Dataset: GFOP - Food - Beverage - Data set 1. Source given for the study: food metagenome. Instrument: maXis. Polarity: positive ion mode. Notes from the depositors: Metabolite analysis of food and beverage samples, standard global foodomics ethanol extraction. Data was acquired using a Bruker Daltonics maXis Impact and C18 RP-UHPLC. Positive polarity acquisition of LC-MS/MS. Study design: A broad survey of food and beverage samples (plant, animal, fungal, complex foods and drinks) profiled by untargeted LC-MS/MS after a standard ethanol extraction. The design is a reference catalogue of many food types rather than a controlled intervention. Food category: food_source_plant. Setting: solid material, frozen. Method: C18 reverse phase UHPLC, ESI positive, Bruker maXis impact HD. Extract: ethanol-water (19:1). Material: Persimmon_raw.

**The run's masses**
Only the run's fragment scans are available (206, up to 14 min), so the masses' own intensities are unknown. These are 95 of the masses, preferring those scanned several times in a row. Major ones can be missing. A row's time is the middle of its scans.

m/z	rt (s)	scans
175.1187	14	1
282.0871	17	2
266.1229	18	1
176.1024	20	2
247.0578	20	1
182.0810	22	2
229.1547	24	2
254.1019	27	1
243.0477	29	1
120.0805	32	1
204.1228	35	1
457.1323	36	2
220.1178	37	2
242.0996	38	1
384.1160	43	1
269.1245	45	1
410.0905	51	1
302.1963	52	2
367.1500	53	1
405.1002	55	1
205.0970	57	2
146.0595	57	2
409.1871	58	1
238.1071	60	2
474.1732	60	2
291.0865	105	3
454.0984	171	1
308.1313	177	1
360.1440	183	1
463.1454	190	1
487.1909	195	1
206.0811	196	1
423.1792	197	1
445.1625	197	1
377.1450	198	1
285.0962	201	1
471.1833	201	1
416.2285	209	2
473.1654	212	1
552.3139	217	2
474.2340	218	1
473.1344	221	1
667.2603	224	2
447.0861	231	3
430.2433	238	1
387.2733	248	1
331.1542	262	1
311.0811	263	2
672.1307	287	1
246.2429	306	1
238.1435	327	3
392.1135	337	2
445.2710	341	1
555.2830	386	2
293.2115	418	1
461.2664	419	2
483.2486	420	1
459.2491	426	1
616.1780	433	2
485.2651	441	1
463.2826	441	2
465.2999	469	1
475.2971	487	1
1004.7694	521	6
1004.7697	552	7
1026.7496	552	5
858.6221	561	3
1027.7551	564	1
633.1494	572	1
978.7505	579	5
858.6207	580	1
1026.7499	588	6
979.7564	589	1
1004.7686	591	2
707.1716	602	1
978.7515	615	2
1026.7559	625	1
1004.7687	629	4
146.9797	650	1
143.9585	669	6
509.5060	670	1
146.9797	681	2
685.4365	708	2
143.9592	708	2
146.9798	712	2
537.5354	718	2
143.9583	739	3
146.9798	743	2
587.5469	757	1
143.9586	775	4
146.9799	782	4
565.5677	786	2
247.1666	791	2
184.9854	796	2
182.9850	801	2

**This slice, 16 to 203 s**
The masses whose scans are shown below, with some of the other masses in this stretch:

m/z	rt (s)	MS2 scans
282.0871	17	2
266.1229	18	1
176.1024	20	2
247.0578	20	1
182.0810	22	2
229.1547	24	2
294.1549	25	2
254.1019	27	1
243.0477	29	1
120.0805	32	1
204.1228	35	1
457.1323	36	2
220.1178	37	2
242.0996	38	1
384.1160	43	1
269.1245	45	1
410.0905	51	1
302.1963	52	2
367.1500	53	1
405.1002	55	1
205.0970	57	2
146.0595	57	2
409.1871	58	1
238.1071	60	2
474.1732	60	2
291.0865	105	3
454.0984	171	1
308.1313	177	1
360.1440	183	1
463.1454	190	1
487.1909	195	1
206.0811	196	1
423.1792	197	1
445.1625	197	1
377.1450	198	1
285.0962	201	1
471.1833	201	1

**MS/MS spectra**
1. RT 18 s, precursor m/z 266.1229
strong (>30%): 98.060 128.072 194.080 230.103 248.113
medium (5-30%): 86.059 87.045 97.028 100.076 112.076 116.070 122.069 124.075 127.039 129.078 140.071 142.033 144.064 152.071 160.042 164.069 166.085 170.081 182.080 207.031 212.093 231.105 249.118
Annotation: Ion C10H20NO7+, likely [M+H]+ of C10H19NO7; structure open. Class: Carboxylic acids and derivatives.
Chance of each structure for C10H19NO7 [M+H]+:
1-[(3-carboxypropyl)amino]-1-deoxy-fructofuranose, O=C(O)CCCNCC1(O)OC(CO)C(O)C1O, p=30%
O=C(O)CCCNCC1(O)OCC(O)C(O)C1O, p=9%
O=C(O)CCCNC1C(O)OC(CO)C(O)C1O, p=6%
O=C(O)CCCNCC(=O)C(O)C(O)C(O)CO, p=4%
O=C(O)CCCNCC1OC(O)(CO)C(O)C1O, p=3%
other, p=48%
Peak formulas, by exact mass:
m/z 248.113 C10H18NO6+ loss of H2O
m/z 194.080 C10H12NO3+
m/z 182.080 C9H12NO3+
m/z 170.081 C8H12NO3+
m/z 166.085 C9H12NO2+
m/z 164.069 C9H10NO2+
m/z 152.071 C8H10NO2+
m/z 127.039 C6H7O3+
m/z 124.075 C7H10NO+
m/z 116.070 C5H10NO2+
m/z 112.076 C6H10NO+
m/z 100.076 C5H10NO+
m/z 98.060 C5H8NO+
m/z 97.028 C5H5O2+
m/z 87.045 C4H7O2+

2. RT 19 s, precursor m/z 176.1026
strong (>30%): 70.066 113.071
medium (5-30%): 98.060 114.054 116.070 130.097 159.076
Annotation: C6H13N3O3, seen as [M+H]+. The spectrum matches Citrulline, NC(=O)NCCCC(N)C(=O)O (MSI level 2). Class: Carboxylic acids and derivatives.
Peak formulas, by exact mass:
m/z 159.076 C6H11N2O3+ loss of NH3
m/z 116.070 C5H10NO2+ (piece *CCCC(N)C(=O)O)
m/z 114.054 C5H8NO2+ loss of CH6N2O
m/z 113.071 C5H9N2O+ loss of CH5NO2
m/z 70.066 C4H8N+

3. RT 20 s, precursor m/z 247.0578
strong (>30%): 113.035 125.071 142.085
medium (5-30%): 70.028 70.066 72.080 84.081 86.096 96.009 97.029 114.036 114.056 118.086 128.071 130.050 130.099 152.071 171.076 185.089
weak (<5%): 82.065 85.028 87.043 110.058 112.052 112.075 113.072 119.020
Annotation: Ion formula probably C6H16O8P+. This spectrum alone may not be enough to confirm it. Some main peaks are unassigned, so the spectrum may be mixed.

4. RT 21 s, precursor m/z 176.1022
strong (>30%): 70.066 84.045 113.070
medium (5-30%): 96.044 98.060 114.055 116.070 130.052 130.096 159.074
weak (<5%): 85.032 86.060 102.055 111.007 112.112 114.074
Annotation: Mass differences fit NH3 to 159.074, CH2O2 to 130.096. Low-mass fragments fit 116.070 C5H10NO2+, 98.060 C5H8NO+.

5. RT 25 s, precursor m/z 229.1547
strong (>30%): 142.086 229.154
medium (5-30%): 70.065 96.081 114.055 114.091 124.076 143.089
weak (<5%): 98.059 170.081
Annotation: [M]+ of C11H21N2O3; best candidate, uncertain: Tmap, CC(C(=O)N1CCCC1C(=O)[O-])[N+](C)(C)C.
Chance of each structure:
Tmap, CC(C(=O)N1CCCC1C(=O)[O-])[N+](C)(C)C as [M]+, p=68%
C[N+](C)(C)CCC(=O)N1CCCC1C(=O)O as [M]+ (in silico), p=3%
other, p=29%
Peak formulas, by exact mass:
m/z 229.154 C11H21N2O3+ precursor
m/z 142.086 C7H12NO2+ loss of C4H9NO
m/z 124.076 C7H10NO+
m/z 114.091 C6H12NO+
m/z 114.055 C5H8NO2+
m/z 96.081 C6H10N+
m/z 70.065 C4H8N+

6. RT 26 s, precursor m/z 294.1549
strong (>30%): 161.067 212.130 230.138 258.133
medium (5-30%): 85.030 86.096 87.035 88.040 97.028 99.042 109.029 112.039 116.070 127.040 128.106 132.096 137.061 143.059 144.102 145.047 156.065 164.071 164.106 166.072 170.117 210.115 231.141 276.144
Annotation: Ion C12H24NO7+, likely [M+H]+ of C12H23NO7; structure open. Class: Carboxylic acids and derivatives.
Peak formulas, by exact mass:
m/z 276.144 C12H22NO6+ loss of H2O
m/z 258.133 C12H20NO5+ loss of 2 H2O
m/z 230.138 C11H20NO4+ loss of CH2O2 + H2O
m/z 170.117 C9H16NO2+
m/z 164.106 C10H14NO+
m/z 164.071 C9H10NO2+
m/z 156.065 C7H10NO3+
m/z 144.102 C7H14NO2+
m/z 128.106 C7H14NO+
m/z 116.070 C5H10NO2+
m/z 112.039 C5H6NO2+
m/z 109.029 C6H5O2+
m/z 97.028 C5H5O2+
m/z 86.096 C5H12N+

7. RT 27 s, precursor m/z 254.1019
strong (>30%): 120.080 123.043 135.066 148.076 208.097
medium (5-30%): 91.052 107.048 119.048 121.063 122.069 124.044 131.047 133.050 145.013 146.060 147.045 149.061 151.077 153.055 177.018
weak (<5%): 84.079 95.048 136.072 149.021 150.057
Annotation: Ion C12H16NO5+, likely [M+H]+ of C12H15NO5; structure open. Class: Carboxylic acids and derivatives.
Chance of each structure for C12H15NO5 [M+H]+:
COCC(=O)NC(Cc1ccc(O)cc1)C(=O)O, p=15%
COC(=O)CNC(Cc1ccc(O)cc1)C(=O)O, p=10%
2-(2-carboxyethylamino)-3-(4-hydroxyphenyl)propanoic acid, O=C(O)CCNC(Cc1ccc(O)cc1)C(=O)O, p=4%
other, p=71%
Peak formulas, by exact mass:
m/z 177.018 C9H5O4+
m/z 153.055 C8H9O3+
m/z 148.076 C9H10NO+
m/z 146.060 C9H8NO+
m/z 145.013 C5H5O5+
m/z 123.043 C7H7O2+
m/z 120.080 C8H10N+
m/z 119.048 C8H7O+
m/z 107.048 C7H7O+
m/z 95.048 C6H7O+

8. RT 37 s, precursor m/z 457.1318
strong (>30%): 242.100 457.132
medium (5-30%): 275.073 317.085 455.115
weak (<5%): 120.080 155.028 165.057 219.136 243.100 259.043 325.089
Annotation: Ion formula probably C18H26NaO12+. This ion alone may not settle the call.
Peak formulas, by exact mass:
m/z 457.132 C18H26NaO12+ precursor
m/z 325.089 C13H18NaO8+
m/z 317.085 C13H17O9+
m/z 275.073 C9H16NaO8+

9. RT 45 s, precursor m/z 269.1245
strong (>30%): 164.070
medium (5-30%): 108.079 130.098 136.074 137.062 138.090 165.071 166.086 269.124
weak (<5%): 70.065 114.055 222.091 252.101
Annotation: Ion C11H17N4O4+, likely [M+H]+ of C11H16N4O4; structure open. Class: Carboxylic acids and derivatives.
Peak formulas, by exact mass:
m/z 269.124 C11H17N4O4+ precursor
m/z 166.086 C9H12NO2+
m/z 164.070 C9H10NO2+
m/z 138.090 C8H12NO+
m/z 130.098 C5H12N3O+
m/z 114.055 C5H8NO2+

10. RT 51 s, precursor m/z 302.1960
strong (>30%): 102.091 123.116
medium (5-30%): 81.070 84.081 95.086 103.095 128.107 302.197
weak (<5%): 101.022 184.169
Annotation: [M+H]+ of C15H27NO5; best candidate, uncertain: CC1(C)CC(OC(=O)CCC(=O)O)CC(C)(C)N1CCO.
Chance of each structure for C15H27NO5 [M+H]+:
CC1(C)CC(OC(=O)CCC(=O)O)CC(C)(C)N1CCO, p=65%
CC1(C)CC(O)CC(C)(C)N1CCOC(=O)CCC(=O)O, p=5%
CCON1C(C)(C)CC(OC(=O)CCC(=O)O)CC1(C)C, p=4%
CC(O)N1C(C)(C)CC(OC(=O)CCC(=O)O)CC1(C)C, p=3%
other, p=23%
Peak formulas, by exact mass:
m/z 302.197 C15H28NO5+ precursor
m/z 128.107 C7H14NO+
m/z 123.116 C9H15+
m/z 102.091 C5H12NO+
m/z 95.086 C7H11+
m/z 84.081 C5H10N+
m/z 81.070 C6H9+

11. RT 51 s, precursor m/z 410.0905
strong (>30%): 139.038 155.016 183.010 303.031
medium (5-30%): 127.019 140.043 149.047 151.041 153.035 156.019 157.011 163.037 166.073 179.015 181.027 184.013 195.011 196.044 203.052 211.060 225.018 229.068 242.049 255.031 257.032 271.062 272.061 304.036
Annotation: Ion C18H20NO8S+, likely [M+H]+ of C18H19NO8S; structure open. Class: Flavonoids.
Peak formulas, by exact mass:
m/z 303.031 C15H11O5S+
m/z 271.062 C12H15O5S+
m/z 257.032 C7H13O8S+
m/z 255.031 C11H11O5S+
m/z 229.068 C14H13OS+
m/z 211.060 C10H11O5+
m/z 203.052 C12H11OS+
m/z 196.044 C5H10NO7+
m/z 195.011 C9H7O3S+
m/z 183.010 C8H7O3S+
m/z 179.015 C9H7O2S+
m/z 155.016 C7H7O2S+
m/z 139.038 C7H7O3+

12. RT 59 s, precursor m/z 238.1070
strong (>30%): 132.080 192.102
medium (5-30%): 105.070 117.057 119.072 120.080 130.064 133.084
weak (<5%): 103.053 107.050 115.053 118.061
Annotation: Ion formula probably C12H16NO4+. This ion alone may not settle the call.
Peak formulas, by exact mass:
m/z 132.080 C9H10N+
m/z 120.080 C8H10N+
m/z 105.070 C8H9+

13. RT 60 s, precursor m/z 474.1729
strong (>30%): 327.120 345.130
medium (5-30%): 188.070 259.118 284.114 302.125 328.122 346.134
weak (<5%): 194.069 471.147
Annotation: Likely Folinic acid, Nc1nc(=O)c2c([nH]1)NCC(CNc1ccc(C(=O)NC(CCC(=O)O)C(=O)O)cc1)N2C=O (C20H23N7O7, [M+H]+). Class: Carboxylic acids and derivatives.
Chance of each structure for C20H23N7O7 [M+H]+:
Folinic acid, Nc1nc(=O)c2c([nH]1)NCC(CNc1ccc(C(=O)NC(CCC(=O)O)C(=O)O)cc1)N2C=O, p=74%
CN1C(=O)c2nc(N)nc(=O)n2CC1CNc1ccc(C(=O)NC(CCC(=O)O)C(=O)O)cc1, p=5%
10-Formyltetrahydrofolate, Nc1nc2c(c(=O)[nH]1)NC(CN(C=O)c1ccc(C(=O)NC(CCC(=O)O)C(=O)O)cc1)CN2, p=3%
other, p=18%
Peak formulas, by exact mass:
m/z 345.130 C15H17N6O4+
m/z 327.120 C15H15N6O3+ (piece *C(=O)c1ccc(NCC2CNc3[nH]c(N)nc(=O)c3N2C=O)cc1)
m/z 302.125 C14H16N5O3+
m/z 284.114 C14H14N5O2+
m/z 188.070 C11H10NO2+

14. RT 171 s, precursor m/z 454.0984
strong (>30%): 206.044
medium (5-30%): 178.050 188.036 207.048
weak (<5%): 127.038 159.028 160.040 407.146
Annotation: Ion C19H20NO12+, likely [M+H]+ of C19H19NO12; structure open.
Peak formulas, by exact mass:
m/z 206.044 C10H8NO4+
m/z 178.050 C9H8NO3+
m/z 127.038 C6H7O3+

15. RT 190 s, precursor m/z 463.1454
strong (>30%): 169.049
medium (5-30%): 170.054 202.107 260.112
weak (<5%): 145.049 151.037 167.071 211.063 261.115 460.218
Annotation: Composition C19H27O13+; not identified further.
Peak formulas, by exact mass:
m/z 169.049 C8H9O4+
m/z 145.049 C6H9O4+

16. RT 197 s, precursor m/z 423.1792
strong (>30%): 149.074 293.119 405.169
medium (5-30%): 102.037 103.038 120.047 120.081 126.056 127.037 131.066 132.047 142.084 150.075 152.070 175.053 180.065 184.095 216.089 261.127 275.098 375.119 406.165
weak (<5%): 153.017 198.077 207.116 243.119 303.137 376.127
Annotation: Ion C17H31N2O8S+, likely [M+H]+ of C17H30N2O8S; structure open.
Chance of each structure for C17H30N2O8S [M+H]+:
CC(C)(CO)C(O)C(=O)NCCC(=O)NCCSC(=O)CC(O)CCC(=O)O, p=11%
CC(O)(CC(=O)O)CC(=O)SCCNC(=O)CCNC(=O)C(O)C(C)(C)CO (in silico), p=5%
other, p=84%
Peak formulas, by exact mass:
m/z 405.169 C17H29N2O7S+ loss of H2O
m/z 303.137 C13H23N2O4S+
m/z 293.119 C16H21O3S+
m/z 261.127 C11H21N2O3S+
m/z 216.089 C12H12N2O2+•
m/z 180.065 C9H10NO3+
m/z 175.053 C6H11N2O2S+
m/z 152.070 C8H10NO2+
m/z 149.074 C5H13N2OS+
m/z 132.047 C5H10NOS+
m/z 120.081 C8H10N+
m/z 120.047 C4H10NOS+
m/z 103.038 C4H7O3+
m/z 102.037 C4H8NS+

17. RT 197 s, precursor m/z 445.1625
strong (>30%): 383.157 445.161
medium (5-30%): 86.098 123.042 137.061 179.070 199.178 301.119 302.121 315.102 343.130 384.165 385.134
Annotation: Appears at about the same time as scan 16, and together they fit one molecule, C17H30N2O8S, as [M+H]+ there and [M+Na]+ here. So this ion is probably C17H30N2NaO8S+.

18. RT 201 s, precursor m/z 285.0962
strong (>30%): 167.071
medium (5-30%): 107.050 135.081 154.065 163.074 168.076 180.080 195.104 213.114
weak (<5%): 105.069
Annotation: Low-mass fragments fit 107.050 C7H7O+.

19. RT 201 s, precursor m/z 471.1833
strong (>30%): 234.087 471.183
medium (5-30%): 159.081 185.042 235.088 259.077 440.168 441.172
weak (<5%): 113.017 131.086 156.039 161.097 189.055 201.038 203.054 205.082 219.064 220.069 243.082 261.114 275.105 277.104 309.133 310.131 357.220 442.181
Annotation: Ion C20H32NaO11+, likely [M+Na]+ of C20H32O11; structure open. Class: Benzene and substituted derivatives.
Chance of each structure for C20H32O11 [M+Na]+:
COc1cc(CCCO)cc(OC)c1OC(CO)COC1OC(CO)C(O)C(O)C1O (in silico), p=19%
COc1cc(OC(CO)COC2OC(CO)C(O)C(O)C2O)c(OC)cc1CCCO, p=13%
other, p=68%
Peak formulas, by exact mass:
m/z 471.183 C20H32NaO11+ precursor
m/z 441.172 C19H30NaO10+ loss of CH2O
m/z 309.133 C16H21O6+
m/z 277.104 C13H18NaO5+
m/z 234.087 C13H14O4+•
m/z 219.064 C12H11O4+
m/z 203.054 C8H11O6+
m/z 189.055 C11H9O3+
m/z 185.042 C6H10NaO5+
m/z 131.086 C10H11+

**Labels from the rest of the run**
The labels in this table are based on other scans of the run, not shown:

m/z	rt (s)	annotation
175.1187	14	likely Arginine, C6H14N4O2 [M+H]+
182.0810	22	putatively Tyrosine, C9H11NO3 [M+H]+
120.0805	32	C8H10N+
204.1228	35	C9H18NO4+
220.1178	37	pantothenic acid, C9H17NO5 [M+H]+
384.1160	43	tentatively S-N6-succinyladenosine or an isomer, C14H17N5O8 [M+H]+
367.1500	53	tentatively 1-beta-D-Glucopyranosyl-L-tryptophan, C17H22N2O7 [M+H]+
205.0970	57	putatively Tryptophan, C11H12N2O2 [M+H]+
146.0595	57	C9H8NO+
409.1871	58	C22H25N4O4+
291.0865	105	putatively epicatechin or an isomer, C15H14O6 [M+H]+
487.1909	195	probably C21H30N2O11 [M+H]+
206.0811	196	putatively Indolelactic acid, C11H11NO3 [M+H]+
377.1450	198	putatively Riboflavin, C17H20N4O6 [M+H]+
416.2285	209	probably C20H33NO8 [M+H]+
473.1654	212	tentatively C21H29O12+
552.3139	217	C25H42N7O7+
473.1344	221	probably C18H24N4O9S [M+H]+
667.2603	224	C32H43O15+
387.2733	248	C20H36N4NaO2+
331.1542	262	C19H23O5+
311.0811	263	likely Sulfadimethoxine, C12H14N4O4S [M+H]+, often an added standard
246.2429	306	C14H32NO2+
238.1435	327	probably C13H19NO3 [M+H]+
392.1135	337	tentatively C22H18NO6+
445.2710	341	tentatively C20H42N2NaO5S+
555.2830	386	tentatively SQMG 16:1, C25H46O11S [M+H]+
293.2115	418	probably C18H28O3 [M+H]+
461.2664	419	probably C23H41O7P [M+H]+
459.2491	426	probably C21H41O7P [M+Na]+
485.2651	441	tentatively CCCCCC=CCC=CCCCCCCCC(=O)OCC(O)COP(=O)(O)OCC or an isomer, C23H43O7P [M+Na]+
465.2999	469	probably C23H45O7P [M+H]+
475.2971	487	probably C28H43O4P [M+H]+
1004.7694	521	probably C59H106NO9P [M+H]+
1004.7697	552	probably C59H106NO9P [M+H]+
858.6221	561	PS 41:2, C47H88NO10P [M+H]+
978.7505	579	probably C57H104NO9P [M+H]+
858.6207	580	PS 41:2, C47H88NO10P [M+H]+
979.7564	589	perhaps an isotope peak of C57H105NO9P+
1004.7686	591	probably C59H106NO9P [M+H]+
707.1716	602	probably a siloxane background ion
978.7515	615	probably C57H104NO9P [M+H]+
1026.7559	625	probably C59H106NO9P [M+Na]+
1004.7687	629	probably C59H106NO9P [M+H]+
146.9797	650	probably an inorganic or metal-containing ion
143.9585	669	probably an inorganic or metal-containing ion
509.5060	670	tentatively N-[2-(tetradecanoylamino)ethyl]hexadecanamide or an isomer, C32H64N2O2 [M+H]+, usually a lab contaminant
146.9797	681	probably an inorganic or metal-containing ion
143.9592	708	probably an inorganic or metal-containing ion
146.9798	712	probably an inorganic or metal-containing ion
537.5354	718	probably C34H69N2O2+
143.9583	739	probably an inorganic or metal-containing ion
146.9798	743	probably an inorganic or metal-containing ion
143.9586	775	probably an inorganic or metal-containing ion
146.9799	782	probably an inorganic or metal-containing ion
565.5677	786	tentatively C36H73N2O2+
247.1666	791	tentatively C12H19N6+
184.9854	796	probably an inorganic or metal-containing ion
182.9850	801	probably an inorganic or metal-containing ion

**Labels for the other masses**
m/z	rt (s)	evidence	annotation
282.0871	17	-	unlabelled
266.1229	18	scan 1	probably C10H19NO7 [M+H]+
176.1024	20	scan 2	putatively Citrulline, C6H13N3O3 [M+H]+
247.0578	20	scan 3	tentatively C6H16O8P+ (the spectrum may be mixed)
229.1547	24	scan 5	tentatively Tmap, C11H21N2O3 [M]+
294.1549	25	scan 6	probably C12H23NO7 [M+H]+
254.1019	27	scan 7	probably C12H15NO5 [M+H]+
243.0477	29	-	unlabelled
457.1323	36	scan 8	tentatively C18H26NaO12+
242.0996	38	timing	probably [M+Na]+ of the molecule that gives 220.1178 (pantothenic acid)
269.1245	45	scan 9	probably C11H16N4O4 [M+H]+
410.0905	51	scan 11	probably C18H19NO8S [M+H]+
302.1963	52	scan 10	tentatively CC1(C)CC(OC(=O)CCC(=O)O)CC(C)(C)N1CCO, C15H27NO5 [M+H]+, usually a lab contaminant
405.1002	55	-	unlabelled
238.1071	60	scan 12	tentatively C12H16NO4+
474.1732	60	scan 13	likely Folinic acid, C20H23N7O7 [M+H]+
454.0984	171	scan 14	probably C19H19NO12 [M+H]+
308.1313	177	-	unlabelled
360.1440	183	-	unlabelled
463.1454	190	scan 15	C19H27O13+
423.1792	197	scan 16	probably C17H30N2O8S [M+H]+
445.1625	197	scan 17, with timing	probably [M+Na]+ of the molecule that gives 423.1792 (C17H30N2O8S)
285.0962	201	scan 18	unlabelled
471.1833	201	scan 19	probably C20H32O11 [M+Na]+
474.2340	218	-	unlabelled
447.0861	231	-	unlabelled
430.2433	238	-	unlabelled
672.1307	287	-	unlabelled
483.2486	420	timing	probably [M+Na]+ of the molecule that gives 461.2664 (C23H41O7P)
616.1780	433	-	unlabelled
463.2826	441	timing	probably [M+H]+ of the molecule that gives 485.2651 (tentatively CCCCCC=CCC=CCCCCCCCC(=O)OCC(O)COP(=O)(O)OCC or an isomer)
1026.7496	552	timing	probably [M+Na]+ of the molecule that gives 1004.7697 (C59H106NO9P)
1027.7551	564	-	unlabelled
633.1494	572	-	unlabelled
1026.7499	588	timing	probably [M+Na]+ of the molecule that gives 1004.7686 (C59H106NO9P)
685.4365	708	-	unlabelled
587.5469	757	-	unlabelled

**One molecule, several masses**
- At 37 s, 2 masses probably come from one molecule, pantothenic acid (C9H17NO5): 220.1178 [M+H]+ and 242.0996 [M+Na]+.
- At 197 s, 2 masses probably come from one molecule, C17H30N2O8S: 423.1792 [M+H]+ and 445.1625 [M+Na]+.
- At 419 s, 2 masses probably come from one molecule, C23H41O7P: 461.2664 [M+H]+ and 483.2486 [M+Na]+.
- At 441 s, 2 masses probably come from one molecule, tentatively CCCCCC=CCC=CCCCCCCCC(=O)OCC(O)COP(=O)(O)OCC or an isomer (C23H43O7P): 485.2651 [M+Na]+ and 463.2826 [M+H]+.
- At 552 s, 2 masses probably come from one molecule, C59H106NO9P: 1004.7697 [M+H]+ and 1026.7496 [M+Na]+.
- At 591 s, 2 masses probably come from one molecule, C59H106NO9P: 1004.7686 [M+H]+ and 1026.7499 [M+Na]+.